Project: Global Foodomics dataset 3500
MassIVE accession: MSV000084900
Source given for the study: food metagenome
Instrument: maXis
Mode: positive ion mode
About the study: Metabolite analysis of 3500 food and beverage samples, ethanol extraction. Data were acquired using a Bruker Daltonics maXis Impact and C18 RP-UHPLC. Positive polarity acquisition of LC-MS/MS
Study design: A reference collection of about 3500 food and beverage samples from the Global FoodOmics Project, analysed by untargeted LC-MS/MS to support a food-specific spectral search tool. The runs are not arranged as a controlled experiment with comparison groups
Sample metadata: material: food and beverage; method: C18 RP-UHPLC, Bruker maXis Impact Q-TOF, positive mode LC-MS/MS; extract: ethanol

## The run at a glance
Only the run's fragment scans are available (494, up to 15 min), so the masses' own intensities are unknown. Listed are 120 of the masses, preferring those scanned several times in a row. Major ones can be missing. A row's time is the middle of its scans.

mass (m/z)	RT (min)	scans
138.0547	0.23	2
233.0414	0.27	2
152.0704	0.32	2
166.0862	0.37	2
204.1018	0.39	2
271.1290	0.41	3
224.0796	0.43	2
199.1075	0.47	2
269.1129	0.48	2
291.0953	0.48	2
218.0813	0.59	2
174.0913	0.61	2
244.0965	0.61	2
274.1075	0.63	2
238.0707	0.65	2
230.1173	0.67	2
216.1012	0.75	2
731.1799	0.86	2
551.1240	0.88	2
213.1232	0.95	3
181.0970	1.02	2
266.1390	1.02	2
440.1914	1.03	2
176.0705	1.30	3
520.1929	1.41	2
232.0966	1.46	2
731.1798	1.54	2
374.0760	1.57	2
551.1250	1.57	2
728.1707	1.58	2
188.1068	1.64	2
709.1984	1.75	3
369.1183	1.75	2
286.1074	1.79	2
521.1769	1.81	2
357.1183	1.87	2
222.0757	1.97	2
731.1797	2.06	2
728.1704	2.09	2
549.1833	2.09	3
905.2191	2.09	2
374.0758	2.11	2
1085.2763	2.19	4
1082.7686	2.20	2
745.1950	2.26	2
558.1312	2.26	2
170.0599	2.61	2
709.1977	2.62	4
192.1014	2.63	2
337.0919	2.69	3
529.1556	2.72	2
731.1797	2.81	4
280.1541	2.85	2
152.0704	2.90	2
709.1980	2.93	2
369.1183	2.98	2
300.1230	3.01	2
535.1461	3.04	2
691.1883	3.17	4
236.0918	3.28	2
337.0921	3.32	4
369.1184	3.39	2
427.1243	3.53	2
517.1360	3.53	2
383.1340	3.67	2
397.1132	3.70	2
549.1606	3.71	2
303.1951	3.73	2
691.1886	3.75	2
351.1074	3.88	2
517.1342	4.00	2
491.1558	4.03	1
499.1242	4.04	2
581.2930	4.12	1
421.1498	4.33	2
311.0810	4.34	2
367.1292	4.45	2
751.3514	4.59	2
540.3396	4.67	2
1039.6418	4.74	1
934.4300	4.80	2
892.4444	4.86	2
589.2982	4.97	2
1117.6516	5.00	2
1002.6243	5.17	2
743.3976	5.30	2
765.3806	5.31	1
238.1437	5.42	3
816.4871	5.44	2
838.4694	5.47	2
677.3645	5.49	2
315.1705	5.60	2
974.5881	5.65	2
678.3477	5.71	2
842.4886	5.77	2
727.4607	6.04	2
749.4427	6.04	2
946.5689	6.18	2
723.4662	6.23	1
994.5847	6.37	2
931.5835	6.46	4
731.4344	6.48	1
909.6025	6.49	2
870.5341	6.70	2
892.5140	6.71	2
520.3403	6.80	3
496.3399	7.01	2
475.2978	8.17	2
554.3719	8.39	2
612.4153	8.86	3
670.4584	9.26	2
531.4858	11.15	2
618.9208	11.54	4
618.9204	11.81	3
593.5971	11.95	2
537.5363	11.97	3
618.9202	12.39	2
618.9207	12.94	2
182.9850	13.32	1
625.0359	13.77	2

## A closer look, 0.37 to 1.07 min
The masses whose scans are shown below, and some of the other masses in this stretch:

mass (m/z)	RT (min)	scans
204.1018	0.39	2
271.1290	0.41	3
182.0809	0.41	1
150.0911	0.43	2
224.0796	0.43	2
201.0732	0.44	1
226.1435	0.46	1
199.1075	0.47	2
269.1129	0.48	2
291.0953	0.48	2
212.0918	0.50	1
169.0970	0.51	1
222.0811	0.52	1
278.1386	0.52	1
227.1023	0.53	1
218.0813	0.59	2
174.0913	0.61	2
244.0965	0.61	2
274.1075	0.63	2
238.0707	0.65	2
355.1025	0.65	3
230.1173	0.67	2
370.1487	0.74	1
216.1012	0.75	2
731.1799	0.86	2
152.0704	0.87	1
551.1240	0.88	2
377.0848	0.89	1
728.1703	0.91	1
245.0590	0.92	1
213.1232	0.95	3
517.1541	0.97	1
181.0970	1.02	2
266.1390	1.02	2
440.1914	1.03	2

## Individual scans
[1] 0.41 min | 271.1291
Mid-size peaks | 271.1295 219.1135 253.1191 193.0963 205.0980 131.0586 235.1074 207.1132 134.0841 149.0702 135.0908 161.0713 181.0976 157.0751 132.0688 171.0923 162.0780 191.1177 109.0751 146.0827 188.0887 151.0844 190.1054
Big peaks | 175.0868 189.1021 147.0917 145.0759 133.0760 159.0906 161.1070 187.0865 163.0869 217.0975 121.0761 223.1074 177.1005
Ion C12H19N2O5+, likely [M+H]+ of C12H18N2O5; structure open.
Candidates, with the chance of each: OCC(O)C=Cc1cnc(CC(O)C(O)CO)cn1 as [M+H]+ 0.43; 4-[6-(2,3,4-trihydroxybutyl)pyrazin-2-yl]butane-1,2,3-triol, OCC(O)C(O)Cc1cncc(CC(O)C(O)CO)n1 as [M+H-H2O]+ 0.06; none of these 0.51

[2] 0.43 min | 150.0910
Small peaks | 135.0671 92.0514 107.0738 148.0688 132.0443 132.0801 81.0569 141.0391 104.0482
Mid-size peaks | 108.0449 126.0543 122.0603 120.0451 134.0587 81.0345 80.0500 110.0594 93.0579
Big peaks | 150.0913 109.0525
The ion is C9H12NO+.

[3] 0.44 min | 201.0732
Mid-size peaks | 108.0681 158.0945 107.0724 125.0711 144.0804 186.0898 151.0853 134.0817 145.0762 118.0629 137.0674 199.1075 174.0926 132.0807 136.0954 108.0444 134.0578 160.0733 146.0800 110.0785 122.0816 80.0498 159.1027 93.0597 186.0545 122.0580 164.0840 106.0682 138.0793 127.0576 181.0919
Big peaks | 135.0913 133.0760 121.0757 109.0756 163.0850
By mass alone: 133.0760 C8H9N2+, 125.0711 C6H9N2O+, 121.0757 C7H9N2+, 109.0756 C6H9N2+, 108.0444 C6H6NO+. No formula scored well. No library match.

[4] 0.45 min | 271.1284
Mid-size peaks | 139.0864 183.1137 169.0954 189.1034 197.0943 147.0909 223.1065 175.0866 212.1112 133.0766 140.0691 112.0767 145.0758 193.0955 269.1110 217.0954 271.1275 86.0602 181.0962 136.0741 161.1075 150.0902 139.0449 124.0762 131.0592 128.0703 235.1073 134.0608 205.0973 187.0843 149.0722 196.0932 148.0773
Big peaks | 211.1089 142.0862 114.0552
Precursor loses C5H7NO3 to 142.0862, C5H8O4 to 139.0864. The ion is C12H19N2O5+. A better scan would help confirm this.

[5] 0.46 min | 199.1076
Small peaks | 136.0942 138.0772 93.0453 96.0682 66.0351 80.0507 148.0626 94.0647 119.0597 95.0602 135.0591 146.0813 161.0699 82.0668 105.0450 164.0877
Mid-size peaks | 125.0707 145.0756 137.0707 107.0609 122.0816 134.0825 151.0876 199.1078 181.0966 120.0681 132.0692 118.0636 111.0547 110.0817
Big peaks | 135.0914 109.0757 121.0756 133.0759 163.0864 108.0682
Ion C9H15N2O3+, likely [M+H]+ of C9H14N2O3; structure open.
Candidates for C9H14N2O3 [M+H]+, with the chance of each: 2-Methyl-3-(2',3',4'-trihydroxybutyl)pyrazine, Cc1nccnc1CC(O)C(O)CO 0.36; 4-(6-methylpyrazin-2-yl)butane-1,2,3-triol, Cc1cncc(CC(O)C(O)CO)n1 0.17; none of these 0.47

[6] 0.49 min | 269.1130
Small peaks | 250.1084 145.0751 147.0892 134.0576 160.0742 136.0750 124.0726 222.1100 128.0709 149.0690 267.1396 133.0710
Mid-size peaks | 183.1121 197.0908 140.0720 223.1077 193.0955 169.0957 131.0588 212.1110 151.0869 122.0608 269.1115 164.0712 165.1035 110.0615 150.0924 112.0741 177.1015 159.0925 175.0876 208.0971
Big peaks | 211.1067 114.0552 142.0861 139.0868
Tentative composition C12H17N2O5+.

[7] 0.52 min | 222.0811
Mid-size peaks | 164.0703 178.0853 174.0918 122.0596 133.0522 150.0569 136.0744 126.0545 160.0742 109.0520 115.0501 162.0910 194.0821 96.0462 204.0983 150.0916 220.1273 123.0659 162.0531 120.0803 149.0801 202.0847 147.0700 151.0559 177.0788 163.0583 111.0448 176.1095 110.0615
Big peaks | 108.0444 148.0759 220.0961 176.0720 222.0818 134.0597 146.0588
By mass alone: 150.0916 C9H12NO+. No formula scored well. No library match.

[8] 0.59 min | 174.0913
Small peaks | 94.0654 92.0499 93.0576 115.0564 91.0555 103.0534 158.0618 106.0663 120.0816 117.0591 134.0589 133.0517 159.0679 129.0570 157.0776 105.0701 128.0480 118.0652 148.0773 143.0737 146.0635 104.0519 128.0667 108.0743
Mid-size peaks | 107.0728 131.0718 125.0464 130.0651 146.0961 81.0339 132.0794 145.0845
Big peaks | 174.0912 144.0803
The ion is C11H12NO+.

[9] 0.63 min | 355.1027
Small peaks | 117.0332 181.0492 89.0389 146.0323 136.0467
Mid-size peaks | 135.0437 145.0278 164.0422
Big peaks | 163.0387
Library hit: Chlorogenic Acid; C16H18O9; [M+H]+; O=C(C=Cc1ccc(O)c(O)c1)OC1CC(O)(C(=O)O)CC(O)C1O. Could also be Cryptochlorogenic acid (O=C(C=Cc1ccc(O)c(O)c1)OC1C(O)CC(O)(C(=O)O)CC1O).

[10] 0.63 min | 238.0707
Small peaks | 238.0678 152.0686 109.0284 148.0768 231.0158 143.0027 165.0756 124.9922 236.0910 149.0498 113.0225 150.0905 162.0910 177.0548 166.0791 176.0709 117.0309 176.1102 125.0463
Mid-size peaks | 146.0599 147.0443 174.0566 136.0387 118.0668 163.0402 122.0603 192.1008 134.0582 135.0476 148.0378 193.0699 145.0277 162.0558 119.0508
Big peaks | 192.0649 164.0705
Ion C11H12NO5+, likely [M+H]+ of C11H11NO5; structure open.

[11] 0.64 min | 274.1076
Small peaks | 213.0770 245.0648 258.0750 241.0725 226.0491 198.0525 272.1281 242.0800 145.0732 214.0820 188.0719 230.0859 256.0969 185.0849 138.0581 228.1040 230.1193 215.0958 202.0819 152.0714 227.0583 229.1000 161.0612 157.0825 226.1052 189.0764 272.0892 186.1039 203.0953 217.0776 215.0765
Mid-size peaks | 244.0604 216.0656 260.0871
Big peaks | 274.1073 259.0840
Ion C15H16NO4+, likely [M+H]+ of C15H15NO4; structure open.

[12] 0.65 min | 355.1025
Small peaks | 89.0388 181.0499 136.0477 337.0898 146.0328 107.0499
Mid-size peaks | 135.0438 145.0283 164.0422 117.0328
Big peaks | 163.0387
Chlorogenic Acid, C16H18O9, [M+H]+, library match (level 2). SMILES O=C(C=Cc1ccc(O)c(O)c1)OC1CC(O)(C(=O)O)CC(O)C1O Could also be Cryptochlorogenic acid (O=C(C=Cc1ccc(O)c(O)c1)OC1C(O)CC(O)(C(=O)O)CC1O).

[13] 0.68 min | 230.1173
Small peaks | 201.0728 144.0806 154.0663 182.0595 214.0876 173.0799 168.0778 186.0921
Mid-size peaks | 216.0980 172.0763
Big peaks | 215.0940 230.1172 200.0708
Ion C14H16NO2+, likely [M+H]+ of C14H15NO2; structure open.

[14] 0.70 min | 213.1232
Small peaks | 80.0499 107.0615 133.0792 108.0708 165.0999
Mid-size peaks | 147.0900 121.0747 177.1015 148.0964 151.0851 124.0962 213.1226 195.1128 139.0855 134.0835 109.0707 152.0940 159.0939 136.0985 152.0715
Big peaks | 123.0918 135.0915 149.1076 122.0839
Ion C10H17N2O3+, likely [M+H]+ of C10H16N2O3; structure open. Class: Diazines.
Candidates for C10H16N2O3 [M+H]+, with the chance of each: 4-(5,6-dimethylpyrazin-2-yl)butane-1,2,3-triol, Cc1ncc(CC(O)C(O)CO)nc1C 0.13; Cc1cnc(C)c(CC(O)C(O)CO)n1 (in silico) 0.06; Cc1cnc(CC(O)C(O)CO)c(C)n1 (in silico) 0.03; none of these 0.78

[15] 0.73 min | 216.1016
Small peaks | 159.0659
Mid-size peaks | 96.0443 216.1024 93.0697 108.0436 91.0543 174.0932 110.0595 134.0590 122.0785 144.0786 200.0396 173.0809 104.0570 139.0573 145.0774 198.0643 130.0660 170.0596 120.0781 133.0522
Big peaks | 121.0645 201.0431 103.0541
Ion C13H14NO2+, likely [M+H]+ of C13H13NO2; structure open.
Candidates for C13H13NO2 [M+H]+, with the chance of each: CC12C=CC(=O)N1C(c1ccccc1)CO2 0.07; 4-(2-pyridin-2-yloxyethyl)phenol, Oc1ccc(CCOc2ccccn2)cc1 0.04; none of these 0.89

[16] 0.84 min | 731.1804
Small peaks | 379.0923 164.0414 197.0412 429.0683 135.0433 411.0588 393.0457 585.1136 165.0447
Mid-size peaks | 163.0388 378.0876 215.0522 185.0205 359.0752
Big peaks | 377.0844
The ion is C32H36NaO18+.

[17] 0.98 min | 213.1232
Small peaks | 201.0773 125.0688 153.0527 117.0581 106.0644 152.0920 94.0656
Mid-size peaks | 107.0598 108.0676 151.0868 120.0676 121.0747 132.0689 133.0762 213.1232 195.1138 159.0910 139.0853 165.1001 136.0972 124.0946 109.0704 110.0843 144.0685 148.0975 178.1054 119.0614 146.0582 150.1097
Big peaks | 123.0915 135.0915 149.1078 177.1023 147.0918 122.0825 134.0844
Ion C10H17N2O3+, likely [M+H]+ of C10H16N2O3; structure open.
Candidates for C10H16N2O3 [M+H]+, with the chance of each: 4-(5,6-dimethylpyrazin-2-yl)butane-1,2,3-triol, Cc1ncc(CC(O)C(O)CO)nc1C 0.13; Cc1cnc(C)c(CC(O)C(O)CO)n1 (in silico) 0.06; Cc1cnc(CC(O)C(O)CO)c(C)n1 (in silico) 0.03; none of these 0.78

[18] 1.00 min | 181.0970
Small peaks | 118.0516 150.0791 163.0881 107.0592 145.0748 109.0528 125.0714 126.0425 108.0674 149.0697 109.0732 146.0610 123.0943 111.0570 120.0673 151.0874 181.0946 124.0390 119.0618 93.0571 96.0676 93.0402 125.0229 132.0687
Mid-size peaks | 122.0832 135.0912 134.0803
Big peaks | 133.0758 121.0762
The ion is C9H13N2O2+.

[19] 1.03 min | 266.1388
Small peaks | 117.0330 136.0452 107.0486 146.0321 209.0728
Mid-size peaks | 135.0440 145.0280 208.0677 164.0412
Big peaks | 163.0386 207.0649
[M]+, C14H20NO4, C[N+](C)(C)CCOC(=O)C=Cc1ccc(O)c(O)c1, Caffeoylcholine [level 2]

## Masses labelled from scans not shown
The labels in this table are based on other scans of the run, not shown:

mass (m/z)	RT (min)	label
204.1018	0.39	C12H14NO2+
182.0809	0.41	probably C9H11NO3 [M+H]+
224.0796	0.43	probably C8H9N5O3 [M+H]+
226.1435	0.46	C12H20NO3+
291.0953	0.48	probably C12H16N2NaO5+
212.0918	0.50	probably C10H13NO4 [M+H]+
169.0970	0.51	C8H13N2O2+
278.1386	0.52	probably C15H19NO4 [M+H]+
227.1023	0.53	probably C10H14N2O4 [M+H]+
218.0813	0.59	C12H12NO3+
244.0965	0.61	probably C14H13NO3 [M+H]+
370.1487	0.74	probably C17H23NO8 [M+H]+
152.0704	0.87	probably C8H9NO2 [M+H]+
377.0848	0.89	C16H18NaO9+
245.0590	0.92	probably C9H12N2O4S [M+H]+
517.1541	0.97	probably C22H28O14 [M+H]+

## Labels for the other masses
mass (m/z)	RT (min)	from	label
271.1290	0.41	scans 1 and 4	probably C12H18N2O5 [M+H]+
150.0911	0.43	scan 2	C9H12NO+
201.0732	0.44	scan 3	not assigned
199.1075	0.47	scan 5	probably C9H14N2O3 [M+H]+
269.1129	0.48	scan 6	tentatively C12H17N2O5+
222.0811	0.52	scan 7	not assigned
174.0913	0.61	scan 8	C11H12NO+
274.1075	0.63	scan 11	probably C15H15NO4 [M+H]+
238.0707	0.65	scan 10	probably C11H11NO5 [M+H]+
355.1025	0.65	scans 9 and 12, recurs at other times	putatively Chlorogenic Acid or an isomer, C16H18O9 [M+H]+ (perhaps background, or a peak's tail)
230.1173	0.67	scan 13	probably C14H15NO2 [M+H]+
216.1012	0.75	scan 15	probably C13H13NO2 [M+H]+
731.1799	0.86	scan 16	C32H36NaO18+
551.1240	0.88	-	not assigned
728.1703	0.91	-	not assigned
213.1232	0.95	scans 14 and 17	probably C10H16N2O3 [M+H]+
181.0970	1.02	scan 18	C9H13N2O2+
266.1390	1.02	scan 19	putatively Caffeoylcholine, C14H20NO4 [M]+
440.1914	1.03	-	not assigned